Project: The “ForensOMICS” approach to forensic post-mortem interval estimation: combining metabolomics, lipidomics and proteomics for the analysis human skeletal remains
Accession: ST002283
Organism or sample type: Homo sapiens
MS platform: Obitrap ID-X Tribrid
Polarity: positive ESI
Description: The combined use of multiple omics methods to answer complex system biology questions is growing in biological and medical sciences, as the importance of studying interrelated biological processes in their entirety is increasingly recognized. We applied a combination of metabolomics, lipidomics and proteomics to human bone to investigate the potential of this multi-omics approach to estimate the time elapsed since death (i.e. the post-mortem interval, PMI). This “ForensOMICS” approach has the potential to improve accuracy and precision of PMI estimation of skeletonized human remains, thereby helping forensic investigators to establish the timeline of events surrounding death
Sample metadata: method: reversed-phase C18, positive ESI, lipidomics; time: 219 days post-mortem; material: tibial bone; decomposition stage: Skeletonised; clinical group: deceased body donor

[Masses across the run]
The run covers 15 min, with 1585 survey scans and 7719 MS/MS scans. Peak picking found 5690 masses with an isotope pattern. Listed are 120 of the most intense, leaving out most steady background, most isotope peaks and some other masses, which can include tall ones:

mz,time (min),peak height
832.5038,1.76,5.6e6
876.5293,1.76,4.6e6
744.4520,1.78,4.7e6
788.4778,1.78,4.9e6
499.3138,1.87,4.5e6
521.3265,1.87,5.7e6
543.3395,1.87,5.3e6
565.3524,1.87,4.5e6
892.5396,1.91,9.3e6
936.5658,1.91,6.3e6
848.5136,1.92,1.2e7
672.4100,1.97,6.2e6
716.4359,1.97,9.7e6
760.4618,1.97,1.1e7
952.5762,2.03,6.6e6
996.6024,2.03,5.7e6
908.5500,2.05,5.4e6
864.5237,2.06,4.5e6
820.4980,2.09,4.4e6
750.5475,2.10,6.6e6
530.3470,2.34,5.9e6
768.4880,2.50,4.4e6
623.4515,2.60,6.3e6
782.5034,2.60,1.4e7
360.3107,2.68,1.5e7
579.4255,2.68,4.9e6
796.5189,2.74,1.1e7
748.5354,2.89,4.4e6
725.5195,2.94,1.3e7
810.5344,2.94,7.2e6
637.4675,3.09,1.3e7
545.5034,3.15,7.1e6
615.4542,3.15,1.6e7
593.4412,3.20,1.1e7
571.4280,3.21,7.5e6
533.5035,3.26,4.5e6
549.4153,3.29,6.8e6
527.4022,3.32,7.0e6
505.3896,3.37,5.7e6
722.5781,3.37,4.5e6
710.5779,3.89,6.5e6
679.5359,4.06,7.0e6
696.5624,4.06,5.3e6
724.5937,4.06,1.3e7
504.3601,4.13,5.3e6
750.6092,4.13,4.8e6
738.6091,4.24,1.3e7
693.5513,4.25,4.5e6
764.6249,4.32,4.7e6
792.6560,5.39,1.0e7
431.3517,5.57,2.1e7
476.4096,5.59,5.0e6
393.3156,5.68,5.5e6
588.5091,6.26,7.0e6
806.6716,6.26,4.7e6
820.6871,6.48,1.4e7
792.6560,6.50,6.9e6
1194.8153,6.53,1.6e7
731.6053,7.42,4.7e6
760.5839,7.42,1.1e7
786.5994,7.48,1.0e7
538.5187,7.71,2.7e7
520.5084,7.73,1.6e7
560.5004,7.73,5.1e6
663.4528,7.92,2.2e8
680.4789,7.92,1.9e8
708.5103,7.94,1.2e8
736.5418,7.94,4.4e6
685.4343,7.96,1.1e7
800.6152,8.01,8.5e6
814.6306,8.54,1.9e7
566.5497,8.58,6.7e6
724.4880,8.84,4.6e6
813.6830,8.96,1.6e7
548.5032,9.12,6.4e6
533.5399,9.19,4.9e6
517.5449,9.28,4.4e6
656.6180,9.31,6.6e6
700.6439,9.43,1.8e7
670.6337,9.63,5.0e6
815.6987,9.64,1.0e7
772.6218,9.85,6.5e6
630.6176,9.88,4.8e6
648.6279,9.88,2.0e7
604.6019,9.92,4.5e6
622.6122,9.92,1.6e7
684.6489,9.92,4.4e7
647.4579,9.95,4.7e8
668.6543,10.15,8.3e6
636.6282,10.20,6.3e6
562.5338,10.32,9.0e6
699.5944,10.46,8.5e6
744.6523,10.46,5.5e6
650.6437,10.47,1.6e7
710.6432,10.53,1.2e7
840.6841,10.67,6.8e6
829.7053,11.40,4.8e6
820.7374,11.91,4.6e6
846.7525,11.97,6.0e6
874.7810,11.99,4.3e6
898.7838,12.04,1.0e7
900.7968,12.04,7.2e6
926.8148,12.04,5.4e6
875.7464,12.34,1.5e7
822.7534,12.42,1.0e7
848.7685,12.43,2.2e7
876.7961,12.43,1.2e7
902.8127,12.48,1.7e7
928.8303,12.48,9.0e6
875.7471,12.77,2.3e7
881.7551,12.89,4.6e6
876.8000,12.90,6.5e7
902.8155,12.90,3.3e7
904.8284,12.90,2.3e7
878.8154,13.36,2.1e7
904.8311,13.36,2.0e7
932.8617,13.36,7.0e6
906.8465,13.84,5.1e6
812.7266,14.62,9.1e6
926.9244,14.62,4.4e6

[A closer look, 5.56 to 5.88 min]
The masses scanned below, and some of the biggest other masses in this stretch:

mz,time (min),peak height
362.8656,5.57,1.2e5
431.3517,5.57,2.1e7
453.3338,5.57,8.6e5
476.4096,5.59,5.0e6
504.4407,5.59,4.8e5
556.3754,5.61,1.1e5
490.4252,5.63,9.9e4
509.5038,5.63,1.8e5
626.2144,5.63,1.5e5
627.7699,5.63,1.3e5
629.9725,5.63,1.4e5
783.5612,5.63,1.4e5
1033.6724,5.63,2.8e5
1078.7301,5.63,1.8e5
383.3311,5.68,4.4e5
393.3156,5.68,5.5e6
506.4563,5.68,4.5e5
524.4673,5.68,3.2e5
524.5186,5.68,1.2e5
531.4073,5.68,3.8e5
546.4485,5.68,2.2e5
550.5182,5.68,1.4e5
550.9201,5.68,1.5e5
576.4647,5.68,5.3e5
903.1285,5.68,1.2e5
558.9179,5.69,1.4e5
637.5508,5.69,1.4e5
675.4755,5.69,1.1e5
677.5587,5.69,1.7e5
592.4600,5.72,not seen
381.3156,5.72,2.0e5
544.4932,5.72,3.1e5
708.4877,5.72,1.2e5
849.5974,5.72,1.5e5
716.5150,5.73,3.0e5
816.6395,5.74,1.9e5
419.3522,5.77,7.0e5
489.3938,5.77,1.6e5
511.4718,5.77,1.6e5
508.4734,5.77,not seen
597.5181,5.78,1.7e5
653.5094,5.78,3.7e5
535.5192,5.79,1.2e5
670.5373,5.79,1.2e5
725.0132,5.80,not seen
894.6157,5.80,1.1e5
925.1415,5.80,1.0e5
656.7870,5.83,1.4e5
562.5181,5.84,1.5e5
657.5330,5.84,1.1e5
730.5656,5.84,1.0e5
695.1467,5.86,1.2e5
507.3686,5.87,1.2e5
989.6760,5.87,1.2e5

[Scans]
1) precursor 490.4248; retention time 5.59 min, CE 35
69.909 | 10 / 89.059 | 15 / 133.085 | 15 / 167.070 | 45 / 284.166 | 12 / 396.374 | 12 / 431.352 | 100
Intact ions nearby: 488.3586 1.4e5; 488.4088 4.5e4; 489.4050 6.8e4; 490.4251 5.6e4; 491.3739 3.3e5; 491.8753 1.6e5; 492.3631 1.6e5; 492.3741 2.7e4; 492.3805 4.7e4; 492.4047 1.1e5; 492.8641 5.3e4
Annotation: Best ion formula, uncertain: C31H56NO3+. Confidence 0.80.
Annotated peaks:
- 431.352 C28H47O3+ (C3H9N lost)
- 396.374 C29H48+•
- 167.070 C9H11O3+

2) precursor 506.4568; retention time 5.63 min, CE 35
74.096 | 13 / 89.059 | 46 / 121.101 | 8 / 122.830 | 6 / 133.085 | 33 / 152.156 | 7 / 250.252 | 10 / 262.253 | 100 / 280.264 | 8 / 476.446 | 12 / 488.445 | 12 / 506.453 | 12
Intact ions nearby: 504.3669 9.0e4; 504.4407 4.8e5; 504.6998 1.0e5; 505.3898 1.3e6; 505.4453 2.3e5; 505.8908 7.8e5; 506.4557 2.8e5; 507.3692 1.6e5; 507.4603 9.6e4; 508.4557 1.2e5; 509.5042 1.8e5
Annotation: Ion C32H60NO3+, likely [M+H]+ of C32H59NO3; structure open. Confidence 0.94.
Annotated peaks:
- 506.453 precursor
- 488.445 C32H58NO2+ (H2O lost)
- 476.446 C31H58NO2+ (CH2O lost)
- 262.253 C18H32N+
- 250.252 C17H32N+
- 121.101 C9H13+
- 74.096 C4H12N+

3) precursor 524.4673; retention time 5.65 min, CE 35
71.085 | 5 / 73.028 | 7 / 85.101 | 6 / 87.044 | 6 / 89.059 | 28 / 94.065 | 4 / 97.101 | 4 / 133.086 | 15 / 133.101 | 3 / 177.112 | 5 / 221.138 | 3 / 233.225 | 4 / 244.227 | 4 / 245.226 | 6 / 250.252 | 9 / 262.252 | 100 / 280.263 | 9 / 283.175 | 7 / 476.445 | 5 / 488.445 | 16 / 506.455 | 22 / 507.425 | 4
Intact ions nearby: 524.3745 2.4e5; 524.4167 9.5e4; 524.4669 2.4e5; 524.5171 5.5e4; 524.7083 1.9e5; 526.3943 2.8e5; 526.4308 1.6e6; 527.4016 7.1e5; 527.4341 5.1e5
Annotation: Best ion formula, uncertain: C32H62NO4+. Another ion of the same compound would help confirm this. Confidence 0.67. The spectrum may be mixed.
Annotated peaks:
- 506.455 C32H60NO3+ (H2O lost)
- 488.445 C32H58NO2+ (2 H2O lost)
- 476.445 C31H58NO2+ (CH4O2 lost)
- 280.263 C18H34NO+
- 262.252 C18H32N+
- 250.252 C17H32N+
- 245.226 C18H29+
- 244.227 C14H30NO2+
- 94.065 C6H8N+
- 87.044 C4H7O2+
- 85.101 C6H13+
- 73.028 C3H5O2+
- 71.085 C5H11+

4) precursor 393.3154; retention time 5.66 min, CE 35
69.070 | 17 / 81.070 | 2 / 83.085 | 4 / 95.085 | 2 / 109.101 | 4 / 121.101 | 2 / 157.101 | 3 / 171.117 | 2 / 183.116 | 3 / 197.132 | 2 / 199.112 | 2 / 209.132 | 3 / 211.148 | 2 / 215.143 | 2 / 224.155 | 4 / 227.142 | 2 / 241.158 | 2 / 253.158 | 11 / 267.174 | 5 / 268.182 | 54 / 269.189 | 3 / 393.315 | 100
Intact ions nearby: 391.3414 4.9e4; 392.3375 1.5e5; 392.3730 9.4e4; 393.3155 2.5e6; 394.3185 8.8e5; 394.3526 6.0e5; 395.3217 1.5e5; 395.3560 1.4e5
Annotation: Ion formula C28H41O+; adduct and structure open. Confidence 0.95.
Annotated peaks:
- 393.315 precursor
- 269.189 C19H25O+
- 268.182 C19H24O+•
- 267.174 C19H23O+
- 253.158 C18H21O+
- 241.158 C17H21O+
- 227.142 C16H19O+
- 209.132 C16H17+
- 199.112 C14H15O+
- 197.132 C15H17+
- 183.116 C14H15+
- 171.117 C13H15+
- 157.101 C12H13+
- 109.101 C8H13+
- 95.085 C7H11+
- 83.085 C6H11+
- 81.070 C6H9+
- 69.070 C5H9+

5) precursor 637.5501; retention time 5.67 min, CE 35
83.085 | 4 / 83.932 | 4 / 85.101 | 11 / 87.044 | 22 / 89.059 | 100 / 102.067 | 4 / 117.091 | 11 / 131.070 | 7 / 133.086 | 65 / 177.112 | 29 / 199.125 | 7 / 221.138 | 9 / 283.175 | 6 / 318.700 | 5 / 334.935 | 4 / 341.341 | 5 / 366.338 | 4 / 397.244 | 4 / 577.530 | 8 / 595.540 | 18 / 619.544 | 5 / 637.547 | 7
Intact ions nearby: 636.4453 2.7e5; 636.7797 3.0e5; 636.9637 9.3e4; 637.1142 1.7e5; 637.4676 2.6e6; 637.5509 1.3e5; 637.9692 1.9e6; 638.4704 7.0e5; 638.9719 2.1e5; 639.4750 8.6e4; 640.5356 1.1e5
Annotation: Best ion formula, uncertain: C38H73N2O5+. Another ion of the same compound would help confirm this. Confidence 0.71. The spectrum may be mixed.
Annotated peaks:
- 637.547 precursor
- 595.540 C36H71N2O4+ (C2H2O lost)
- 577.530 C36H69N2O3+ (C2H4O2 lost)
- 341.341 C22H45O2+
- 131.070 C6H11O3+
- 117.091 C6H13O2+
- 87.044 C4H7O2+
- 85.101 C6H13+
- 83.085 C6H11+

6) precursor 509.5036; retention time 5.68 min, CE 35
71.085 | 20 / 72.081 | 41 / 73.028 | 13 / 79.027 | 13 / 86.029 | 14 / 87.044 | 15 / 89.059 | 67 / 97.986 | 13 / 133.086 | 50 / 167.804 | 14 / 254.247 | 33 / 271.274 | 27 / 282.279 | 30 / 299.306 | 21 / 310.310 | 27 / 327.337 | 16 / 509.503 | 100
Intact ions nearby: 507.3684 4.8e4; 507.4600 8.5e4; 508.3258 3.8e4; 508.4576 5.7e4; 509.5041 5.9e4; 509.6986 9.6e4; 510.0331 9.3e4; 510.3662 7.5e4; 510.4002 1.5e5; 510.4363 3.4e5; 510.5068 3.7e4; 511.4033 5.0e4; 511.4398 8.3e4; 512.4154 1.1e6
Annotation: Small ions: 89.059 C4H9O2+, 87.044 C4H7O2+, 73.028 C3H5O2+, 72.081 C4H10N+, 71.085 C5H11+. Commonly read as 89.059 (polyethylene glycol unit), though other structures fit. No confident formula. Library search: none. The spectrum may be mixed.

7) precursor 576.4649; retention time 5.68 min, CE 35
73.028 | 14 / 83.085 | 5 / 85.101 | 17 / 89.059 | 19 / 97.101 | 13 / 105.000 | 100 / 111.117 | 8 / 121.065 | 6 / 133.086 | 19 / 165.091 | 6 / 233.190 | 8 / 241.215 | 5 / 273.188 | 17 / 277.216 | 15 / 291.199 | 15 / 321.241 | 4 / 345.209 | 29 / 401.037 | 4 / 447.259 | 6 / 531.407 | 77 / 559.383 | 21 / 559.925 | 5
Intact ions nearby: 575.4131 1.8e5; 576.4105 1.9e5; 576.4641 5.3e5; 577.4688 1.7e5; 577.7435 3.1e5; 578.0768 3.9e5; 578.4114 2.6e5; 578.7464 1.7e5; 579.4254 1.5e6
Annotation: Ion C32H66NO5S+, likely [M+NH4]+ of C32H62O5S; structure open. Confidence 0.90. Likely class: Carboxylic acids and derivatives.
Annotated peaks:
- 531.407 C30H59O5S+ (C2H7N lost)
- 291.199 C15H31O3S+
- 277.216 C18H29O2+
- 273.188 C15H29O2S+
- 241.215 C15H29O2+
- 233.190 C16H25O+
- 165.091 C10H13O2+
- 121.065 C8H9O+
- 111.117 C8H15+
- 105.000 C3H5O2S+
- 97.101 C7H13+
- 85.101 C6H13+
- 83.085 C6H11+
- 73.028 C3H5O2+

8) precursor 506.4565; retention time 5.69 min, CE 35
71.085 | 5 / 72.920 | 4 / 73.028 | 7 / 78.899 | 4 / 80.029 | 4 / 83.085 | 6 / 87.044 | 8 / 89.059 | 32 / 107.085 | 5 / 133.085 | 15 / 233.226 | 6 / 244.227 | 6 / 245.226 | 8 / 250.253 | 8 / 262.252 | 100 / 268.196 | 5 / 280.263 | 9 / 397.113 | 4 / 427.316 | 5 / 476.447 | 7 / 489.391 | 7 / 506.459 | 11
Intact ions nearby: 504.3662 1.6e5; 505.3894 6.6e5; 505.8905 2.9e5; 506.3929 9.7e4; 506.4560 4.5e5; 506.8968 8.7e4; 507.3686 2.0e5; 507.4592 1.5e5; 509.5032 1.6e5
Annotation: Appears at about the same time as scan 3, and together they fit one molecule, C32H61NO4, as [M+H]+ there and [M+H-H2O]+ here. That would make the ion C32H60NO3+.
Annotated peaks:
- 506.459 precursor
- 280.263 C18H34NO+
- 262.252 C18H32N+
- 250.253 C17H32N+
- 245.226 C18H29+
- 244.227 C14H30NO2+
- 233.226 C17H29+
- 107.085 C8H11+
- 87.044 C4H7O2+
- 83.085 C6H11+
- 73.028 C3H5O2+
- 71.085 C5H11+

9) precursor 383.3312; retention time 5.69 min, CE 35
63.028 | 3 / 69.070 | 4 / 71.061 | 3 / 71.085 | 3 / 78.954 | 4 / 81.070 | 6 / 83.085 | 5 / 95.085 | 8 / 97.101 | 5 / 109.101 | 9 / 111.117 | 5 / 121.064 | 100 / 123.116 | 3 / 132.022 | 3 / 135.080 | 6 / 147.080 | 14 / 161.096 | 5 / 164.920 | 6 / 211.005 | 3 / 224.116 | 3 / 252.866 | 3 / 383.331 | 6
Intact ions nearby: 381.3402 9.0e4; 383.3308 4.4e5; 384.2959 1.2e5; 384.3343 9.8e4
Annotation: Best ion formula, uncertain: C27H43O+. May be an in-source fragment. Confidence 0.89.
Annotated peaks:
- 383.331 precursor
- 161.096 C11H13O+
- 147.080 C10H11O+
- 135.080 C9H11O+
- 121.064 C8H9O+
- 111.117 C8H15+
- 109.101 C8H13+
- 97.101 C7H13+
- 95.085 C7H11+
- 83.085 C6H11+
- 81.070 C6H9+
- 69.070 C5H9+

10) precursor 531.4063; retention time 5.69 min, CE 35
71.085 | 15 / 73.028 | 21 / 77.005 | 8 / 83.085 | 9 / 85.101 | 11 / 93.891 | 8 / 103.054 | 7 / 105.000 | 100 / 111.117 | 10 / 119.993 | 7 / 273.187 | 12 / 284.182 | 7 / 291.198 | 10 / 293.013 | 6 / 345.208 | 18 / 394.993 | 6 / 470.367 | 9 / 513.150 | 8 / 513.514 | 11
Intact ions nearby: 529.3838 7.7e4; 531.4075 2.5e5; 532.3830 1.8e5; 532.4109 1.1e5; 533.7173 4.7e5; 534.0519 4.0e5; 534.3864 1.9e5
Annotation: Elutes with scan 7, which has this ion among its fragments, so it may be a piece broken off in the ion source. Going by this scan only: Ion C30H59O5S+, likely [M+H]+ of C30H58O5S; structure open. Confidence 0.94. Likely class: Carboxylic acids and derivatives.
Annotated peaks:
- 345.208 C18H33O4S+
- 291.198 C15H31O3S+
- 273.187 C15H29O2S+
- 111.117 C8H15+
- 105.000 C3H5O2S+
- 103.054 C8H7+
- 85.101 C6H13+
- 83.085 C6H11+
- 77.005 C2H5OS+
- 73.028 C3H5O2+
- 71.085 C5H11+

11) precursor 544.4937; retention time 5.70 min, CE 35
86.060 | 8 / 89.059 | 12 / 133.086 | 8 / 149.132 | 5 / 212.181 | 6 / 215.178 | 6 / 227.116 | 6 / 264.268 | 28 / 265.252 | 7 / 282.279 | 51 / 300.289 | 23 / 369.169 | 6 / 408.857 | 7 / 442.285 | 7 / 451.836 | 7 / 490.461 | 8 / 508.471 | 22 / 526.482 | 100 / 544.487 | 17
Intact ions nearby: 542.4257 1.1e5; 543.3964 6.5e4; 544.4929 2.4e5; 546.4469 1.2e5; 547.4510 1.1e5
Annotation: A weak lead: Cer 32:0;O4, C32H65NO5, [M+H]+. Confidence 0.63.
Annotated peaks:
- 544.487 precursor
- 526.482 C32H64NO4+ (H2O lost)
- 508.471 C32H62NO3+ (2 H2O lost)
- 490.461 C32H60NO2+ (3 H2O lost)
- 300.289 C18H38NO2+
- 282.279 C18H36NO+
- 265.252 C18H33O+
- 264.268 C18H34N+
- 149.132 C11H17+
- 86.060 C4H8NO+

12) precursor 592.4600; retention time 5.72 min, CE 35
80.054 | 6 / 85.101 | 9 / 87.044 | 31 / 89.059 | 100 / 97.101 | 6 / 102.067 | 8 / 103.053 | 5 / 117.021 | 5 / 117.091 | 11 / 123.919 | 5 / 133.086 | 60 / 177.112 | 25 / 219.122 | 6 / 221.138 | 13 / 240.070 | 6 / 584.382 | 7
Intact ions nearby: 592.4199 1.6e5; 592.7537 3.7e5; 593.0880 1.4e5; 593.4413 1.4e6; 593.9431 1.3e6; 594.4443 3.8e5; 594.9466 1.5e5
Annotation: Small ions: 117.091 C6H13O2+, 97.101 C7H13+, 89.059 C4H9O2+, 87.044 C4H7O2+, 85.101 C6H13+. Commonly read as 89.059 (polyethylene glycol unit), though other structures fit. No confident formula. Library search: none.

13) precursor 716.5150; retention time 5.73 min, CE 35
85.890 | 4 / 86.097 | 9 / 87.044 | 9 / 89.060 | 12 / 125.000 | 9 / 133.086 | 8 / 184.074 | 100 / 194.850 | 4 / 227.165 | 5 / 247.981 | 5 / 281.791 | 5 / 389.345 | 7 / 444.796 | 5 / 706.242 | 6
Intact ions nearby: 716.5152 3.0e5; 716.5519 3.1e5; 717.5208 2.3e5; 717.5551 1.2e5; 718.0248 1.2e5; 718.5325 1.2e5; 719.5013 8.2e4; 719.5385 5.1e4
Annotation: Small ions: 89.060 C4H9O2+, 87.044 C4H7O2+, 86.097 C5H12N+. No confident formula. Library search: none. The spectrum may be mixed.

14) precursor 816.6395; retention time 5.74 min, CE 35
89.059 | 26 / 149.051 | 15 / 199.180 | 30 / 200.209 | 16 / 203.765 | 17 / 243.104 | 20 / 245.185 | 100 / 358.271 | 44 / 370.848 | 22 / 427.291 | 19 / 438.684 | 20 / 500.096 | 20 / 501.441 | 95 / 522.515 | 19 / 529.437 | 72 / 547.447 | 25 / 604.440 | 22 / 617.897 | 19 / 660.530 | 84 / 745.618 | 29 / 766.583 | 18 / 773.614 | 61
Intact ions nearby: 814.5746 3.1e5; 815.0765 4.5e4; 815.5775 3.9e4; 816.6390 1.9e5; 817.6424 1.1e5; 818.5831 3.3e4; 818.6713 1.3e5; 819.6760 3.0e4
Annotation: Small ions: 89.059 C4H9O2+. Commonly read as 89.059 (polyethylene glycol unit), though other structures fit. No confident formula. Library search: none.

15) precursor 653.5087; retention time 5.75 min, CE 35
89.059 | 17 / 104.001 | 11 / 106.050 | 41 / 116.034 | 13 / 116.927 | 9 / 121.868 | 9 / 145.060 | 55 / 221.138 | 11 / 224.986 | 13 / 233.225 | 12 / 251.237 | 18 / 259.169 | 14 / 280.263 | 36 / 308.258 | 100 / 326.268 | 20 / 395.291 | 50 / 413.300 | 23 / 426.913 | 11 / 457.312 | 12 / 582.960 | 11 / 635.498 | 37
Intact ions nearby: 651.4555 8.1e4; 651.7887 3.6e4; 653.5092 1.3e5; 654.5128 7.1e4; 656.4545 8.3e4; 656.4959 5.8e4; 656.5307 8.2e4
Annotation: Ion formula C37H69N2O7+; adduct and structure open. Confidence 0.99. Likely class: Carboxylic acids and derivatives.
Annotated peaks:
- 635.498 C37H67N2O6+ (H2O lost)
- 413.300 C22H41N2O5+
- 395.291 C22H39N2O4+
- 326.268 C19H36NO3+
- 308.258 C19H34NO2+
- 280.263 C18H34NO+
- 259.169 C17H23O2+
- 251.237 C17H31O+
- 233.225 C17H29+
- 145.060 C5H9N2O3+
- 116.034 C4H6NO3+
- 106.050 C3H8NO3+

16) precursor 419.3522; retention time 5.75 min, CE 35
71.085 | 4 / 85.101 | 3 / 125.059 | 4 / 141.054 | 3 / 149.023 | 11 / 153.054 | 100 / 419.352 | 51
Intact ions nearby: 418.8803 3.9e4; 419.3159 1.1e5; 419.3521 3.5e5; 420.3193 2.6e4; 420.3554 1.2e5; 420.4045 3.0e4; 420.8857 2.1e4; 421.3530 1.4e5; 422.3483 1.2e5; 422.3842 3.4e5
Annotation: Ion C27H47O3+, likely [M+H]+ of C27H46O3; structure open. Confidence 0.89.
Annotated peaks:
- 419.352 precursor
- 153.054 C8H9O3+
- 125.059 C7H9O2+
- 71.085 C5H11+
Ranked candidates for C27H46O3 [M+H]+:
- CCCCCCCCCCCCCCCCCCCCC1=CC(=O)C=C(OC)C1=O (in silico) (0.08)
- COc1c(O)cc(O)cc1CCC(C)CCCC(C)CCCC(C)CCC=C(C)C (0.04)
- something else (0.88)

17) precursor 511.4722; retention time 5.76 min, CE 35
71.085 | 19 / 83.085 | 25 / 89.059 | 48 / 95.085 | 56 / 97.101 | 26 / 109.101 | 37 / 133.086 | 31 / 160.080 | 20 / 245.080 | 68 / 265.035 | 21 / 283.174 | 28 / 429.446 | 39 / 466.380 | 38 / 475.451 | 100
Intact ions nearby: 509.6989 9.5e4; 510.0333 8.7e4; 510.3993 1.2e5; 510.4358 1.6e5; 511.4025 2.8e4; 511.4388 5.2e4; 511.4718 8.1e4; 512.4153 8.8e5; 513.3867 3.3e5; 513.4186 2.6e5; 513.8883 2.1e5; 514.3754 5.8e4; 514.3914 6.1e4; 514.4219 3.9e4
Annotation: Neutral losses: 2 H2O to 475.451. Small ions: 109.101 C8H13+, 97.101 C7H13+, 95.085 C7H11+, 89.059 C4H9O2+, 83.085 C6H11+, 71.085 C5H11+. Commonly read as 89.059 (polyethylene glycol unit), though other structures fit. No confident formula. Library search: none.

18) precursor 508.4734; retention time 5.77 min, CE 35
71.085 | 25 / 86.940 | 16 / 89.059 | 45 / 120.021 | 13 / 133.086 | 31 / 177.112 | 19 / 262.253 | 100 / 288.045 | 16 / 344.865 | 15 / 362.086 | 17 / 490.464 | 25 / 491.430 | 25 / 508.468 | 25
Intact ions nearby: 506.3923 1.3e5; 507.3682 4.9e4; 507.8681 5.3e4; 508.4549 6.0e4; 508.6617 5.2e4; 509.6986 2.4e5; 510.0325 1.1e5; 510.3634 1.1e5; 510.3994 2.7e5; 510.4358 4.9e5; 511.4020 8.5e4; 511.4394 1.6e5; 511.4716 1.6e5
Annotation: A weak lead: Cer 32:2;O2, C32H61NO3, [M+H]+. Confidence 0.68.
Annotated peaks:
- 508.468 precursor
- 262.253 C18H32N+
- 71.085 C5H11+

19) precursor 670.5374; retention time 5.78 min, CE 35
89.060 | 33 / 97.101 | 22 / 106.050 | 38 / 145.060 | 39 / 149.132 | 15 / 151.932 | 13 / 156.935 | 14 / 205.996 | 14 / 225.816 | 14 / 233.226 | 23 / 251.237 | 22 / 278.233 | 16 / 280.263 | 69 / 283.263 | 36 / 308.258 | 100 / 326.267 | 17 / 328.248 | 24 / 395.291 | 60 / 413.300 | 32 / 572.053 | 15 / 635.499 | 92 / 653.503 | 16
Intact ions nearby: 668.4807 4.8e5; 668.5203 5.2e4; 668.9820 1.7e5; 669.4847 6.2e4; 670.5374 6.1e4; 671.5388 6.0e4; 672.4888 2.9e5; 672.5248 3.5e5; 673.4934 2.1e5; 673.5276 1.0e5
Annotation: Neutral losses: H2O + NH3 to 635.499. Small ions: 149.132 C11H17+, 145.060 C5H9N2O3+, 106.050 C3H8NO3+, 97.101 C7H13+, 89.060 C4H9O2+. Commonly read as 89.060 (polyethylene glycol unit), though other structures fit. No confident formula. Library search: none.

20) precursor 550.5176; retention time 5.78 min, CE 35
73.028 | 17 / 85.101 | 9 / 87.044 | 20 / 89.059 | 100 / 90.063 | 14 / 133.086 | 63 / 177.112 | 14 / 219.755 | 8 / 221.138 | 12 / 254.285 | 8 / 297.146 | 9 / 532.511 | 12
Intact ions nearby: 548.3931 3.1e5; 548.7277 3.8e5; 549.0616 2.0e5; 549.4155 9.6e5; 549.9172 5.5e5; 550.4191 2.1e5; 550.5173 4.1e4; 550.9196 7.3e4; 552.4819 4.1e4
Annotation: Ion formula C35H68NO3+; adduct and structure open. Confidence 0.99.
Annotated peaks:
- 87.044 C4H7O2+
- 85.101 C6H13+
- 73.028 C3H5O2+

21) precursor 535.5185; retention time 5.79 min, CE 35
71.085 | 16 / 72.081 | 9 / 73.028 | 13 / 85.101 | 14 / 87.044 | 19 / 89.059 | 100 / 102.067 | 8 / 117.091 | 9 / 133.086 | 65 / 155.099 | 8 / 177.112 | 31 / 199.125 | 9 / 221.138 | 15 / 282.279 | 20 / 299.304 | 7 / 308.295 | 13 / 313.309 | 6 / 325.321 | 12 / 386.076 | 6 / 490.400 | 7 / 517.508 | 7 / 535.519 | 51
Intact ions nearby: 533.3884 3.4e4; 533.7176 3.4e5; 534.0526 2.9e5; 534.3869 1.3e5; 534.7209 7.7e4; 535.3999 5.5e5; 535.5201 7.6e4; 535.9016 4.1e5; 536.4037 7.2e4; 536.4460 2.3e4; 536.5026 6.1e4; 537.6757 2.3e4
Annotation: Small ions: 117.091 C6H13O2+, 89.059 C4H9O2+, 87.044 C4H7O2+, 85.101 C6H13+, 73.028 C3H5O2+, 72.081 C4H10N+, 71.085 C5H11+. Commonly read as 89.059 (polyethylene glycol unit), though other structures fit. No confident formula. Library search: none. The spectrum may be mixed.

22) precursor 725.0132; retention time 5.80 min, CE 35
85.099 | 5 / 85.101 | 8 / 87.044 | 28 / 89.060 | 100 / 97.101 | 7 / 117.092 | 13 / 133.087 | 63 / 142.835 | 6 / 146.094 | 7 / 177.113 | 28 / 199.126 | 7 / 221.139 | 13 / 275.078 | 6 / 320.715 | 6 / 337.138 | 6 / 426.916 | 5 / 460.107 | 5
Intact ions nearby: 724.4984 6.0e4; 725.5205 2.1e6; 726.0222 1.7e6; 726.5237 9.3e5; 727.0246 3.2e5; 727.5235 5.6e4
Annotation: Small ions: 97.101 C7H13+, 85.101 C6H13+. No confident formula. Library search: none.

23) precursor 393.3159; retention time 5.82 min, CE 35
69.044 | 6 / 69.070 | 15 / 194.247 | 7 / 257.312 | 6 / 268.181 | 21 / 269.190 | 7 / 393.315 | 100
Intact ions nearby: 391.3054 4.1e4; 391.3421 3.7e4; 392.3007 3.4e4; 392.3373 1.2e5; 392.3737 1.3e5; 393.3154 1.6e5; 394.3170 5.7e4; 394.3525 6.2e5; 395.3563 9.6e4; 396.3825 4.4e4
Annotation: Ion formula C28H41O+; adduct and structure open. Confidence 0.91. Likely class: Steroids and steroid derivatives.
Annotated peaks:
- 393.315 precursor
- 269.190 C19H25O+
- 268.181 C19H24O+•
- 69.070 C5H9+
Ranked candidates for C28H40O [M+H]+:
- CC(C)C(C)C=CC(C)C1CC=C2C3=C(CCC21C)C1(C)CCC(=O)C=C1CC3 (in silico) (0.10)
- something else (0.90)

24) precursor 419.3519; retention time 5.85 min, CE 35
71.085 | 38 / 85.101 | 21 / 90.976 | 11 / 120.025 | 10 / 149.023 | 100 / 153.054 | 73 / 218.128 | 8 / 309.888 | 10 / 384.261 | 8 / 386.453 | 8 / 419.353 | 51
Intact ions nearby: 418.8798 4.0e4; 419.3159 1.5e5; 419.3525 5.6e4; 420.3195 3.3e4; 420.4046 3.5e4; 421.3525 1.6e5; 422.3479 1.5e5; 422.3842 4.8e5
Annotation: Ion C27H47O3+, likely [M+H]+ of C27H46O3; structure open. This scan alone may not settle the call. Confidence 0.85. The spectrum may be mixed.
Annotated peaks:
- 419.353 precursor
- 153.054 C8H9O3+
- 85.101 C6H13+
- 71.085 C5H11+
Ranked candidates for C27H46O3 [M+H]+:
- CCCCCCCCCCCCCCCCCCCCC1=CC(=O)C=C(OC)C1=O (in silico) (0.07)
- COc1c(O)cc(O)cc1CCC(C)CCCC(C)CCCC(C)CCC=C(C)C (0.03)
- something else (0.90)

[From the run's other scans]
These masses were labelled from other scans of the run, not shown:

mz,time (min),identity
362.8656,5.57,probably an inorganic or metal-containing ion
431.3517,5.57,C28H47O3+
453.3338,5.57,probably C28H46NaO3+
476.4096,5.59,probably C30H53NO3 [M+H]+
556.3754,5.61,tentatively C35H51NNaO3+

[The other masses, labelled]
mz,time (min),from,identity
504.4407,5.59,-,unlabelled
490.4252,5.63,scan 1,tentatively C31H56NO3+
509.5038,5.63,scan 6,unlabelled
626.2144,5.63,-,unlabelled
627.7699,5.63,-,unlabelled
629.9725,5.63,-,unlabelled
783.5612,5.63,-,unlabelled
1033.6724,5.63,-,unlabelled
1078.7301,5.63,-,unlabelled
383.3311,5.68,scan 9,tentatively C27H43O+
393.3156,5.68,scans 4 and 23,C28H41O+
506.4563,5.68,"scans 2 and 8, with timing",probably [M+H-H2O]+ of the molecule that gives 524.4673 (tentatively C32H61NO4)
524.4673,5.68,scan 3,"tentatively C32H62NO4+ (the spectrum may be mixed), which with 546.4485 and 506.4563 fits [M+H]+ of C32H61NO4"
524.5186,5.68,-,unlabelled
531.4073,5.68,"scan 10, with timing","C30H59O5S+, probably an in-source fragment of the molecule that gives 576.4647 (C32H62O5S)"
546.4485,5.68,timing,probably [M+Na]+ of the molecule that gives 524.4673 (tentatively C32H61NO4)
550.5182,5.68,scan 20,C35H68NO3+
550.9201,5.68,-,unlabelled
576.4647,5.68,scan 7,probably C32H62O5S [M+NH4]+
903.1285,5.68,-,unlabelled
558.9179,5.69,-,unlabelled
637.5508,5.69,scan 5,tentatively C38H73N2O5+ (the spectrum may be mixed)
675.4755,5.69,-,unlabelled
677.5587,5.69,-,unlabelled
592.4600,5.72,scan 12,unlabelled
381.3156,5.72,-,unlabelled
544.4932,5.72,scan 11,"tentatively Cer 32:0;O4, C32H65NO5 [M+H]+"
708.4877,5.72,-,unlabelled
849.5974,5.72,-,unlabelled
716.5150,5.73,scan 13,unlabelled
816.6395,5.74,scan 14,unlabelled
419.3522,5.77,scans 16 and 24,probably C27H46O3 [M+H]+
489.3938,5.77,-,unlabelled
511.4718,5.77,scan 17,unlabelled
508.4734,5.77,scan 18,"tentatively Cer 32:2;O2, C32H61NO3 [M+H]+ (not in the survey scan, so doubtful)"
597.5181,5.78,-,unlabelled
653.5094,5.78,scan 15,C37H69N2O7+
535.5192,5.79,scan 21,unlabelled
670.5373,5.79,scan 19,unlabelled
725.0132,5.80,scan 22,unlabelled
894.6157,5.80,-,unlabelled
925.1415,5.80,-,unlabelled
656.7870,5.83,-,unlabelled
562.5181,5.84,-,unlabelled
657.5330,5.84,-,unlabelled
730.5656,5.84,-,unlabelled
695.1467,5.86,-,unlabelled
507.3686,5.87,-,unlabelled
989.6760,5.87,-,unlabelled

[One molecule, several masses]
- At 5.68 min, 2 masses probably come from one molecule, C32H62O5S: 576.4647 [M+NH4]+ and 531.4073 fragment.
- At 5.68 min, 3 masses probably come from one molecule, C32H61NO4: 524.4673 [M+H]+, 546.4485 [M+Na]+ and 506.4563 [M+H-H2O]+.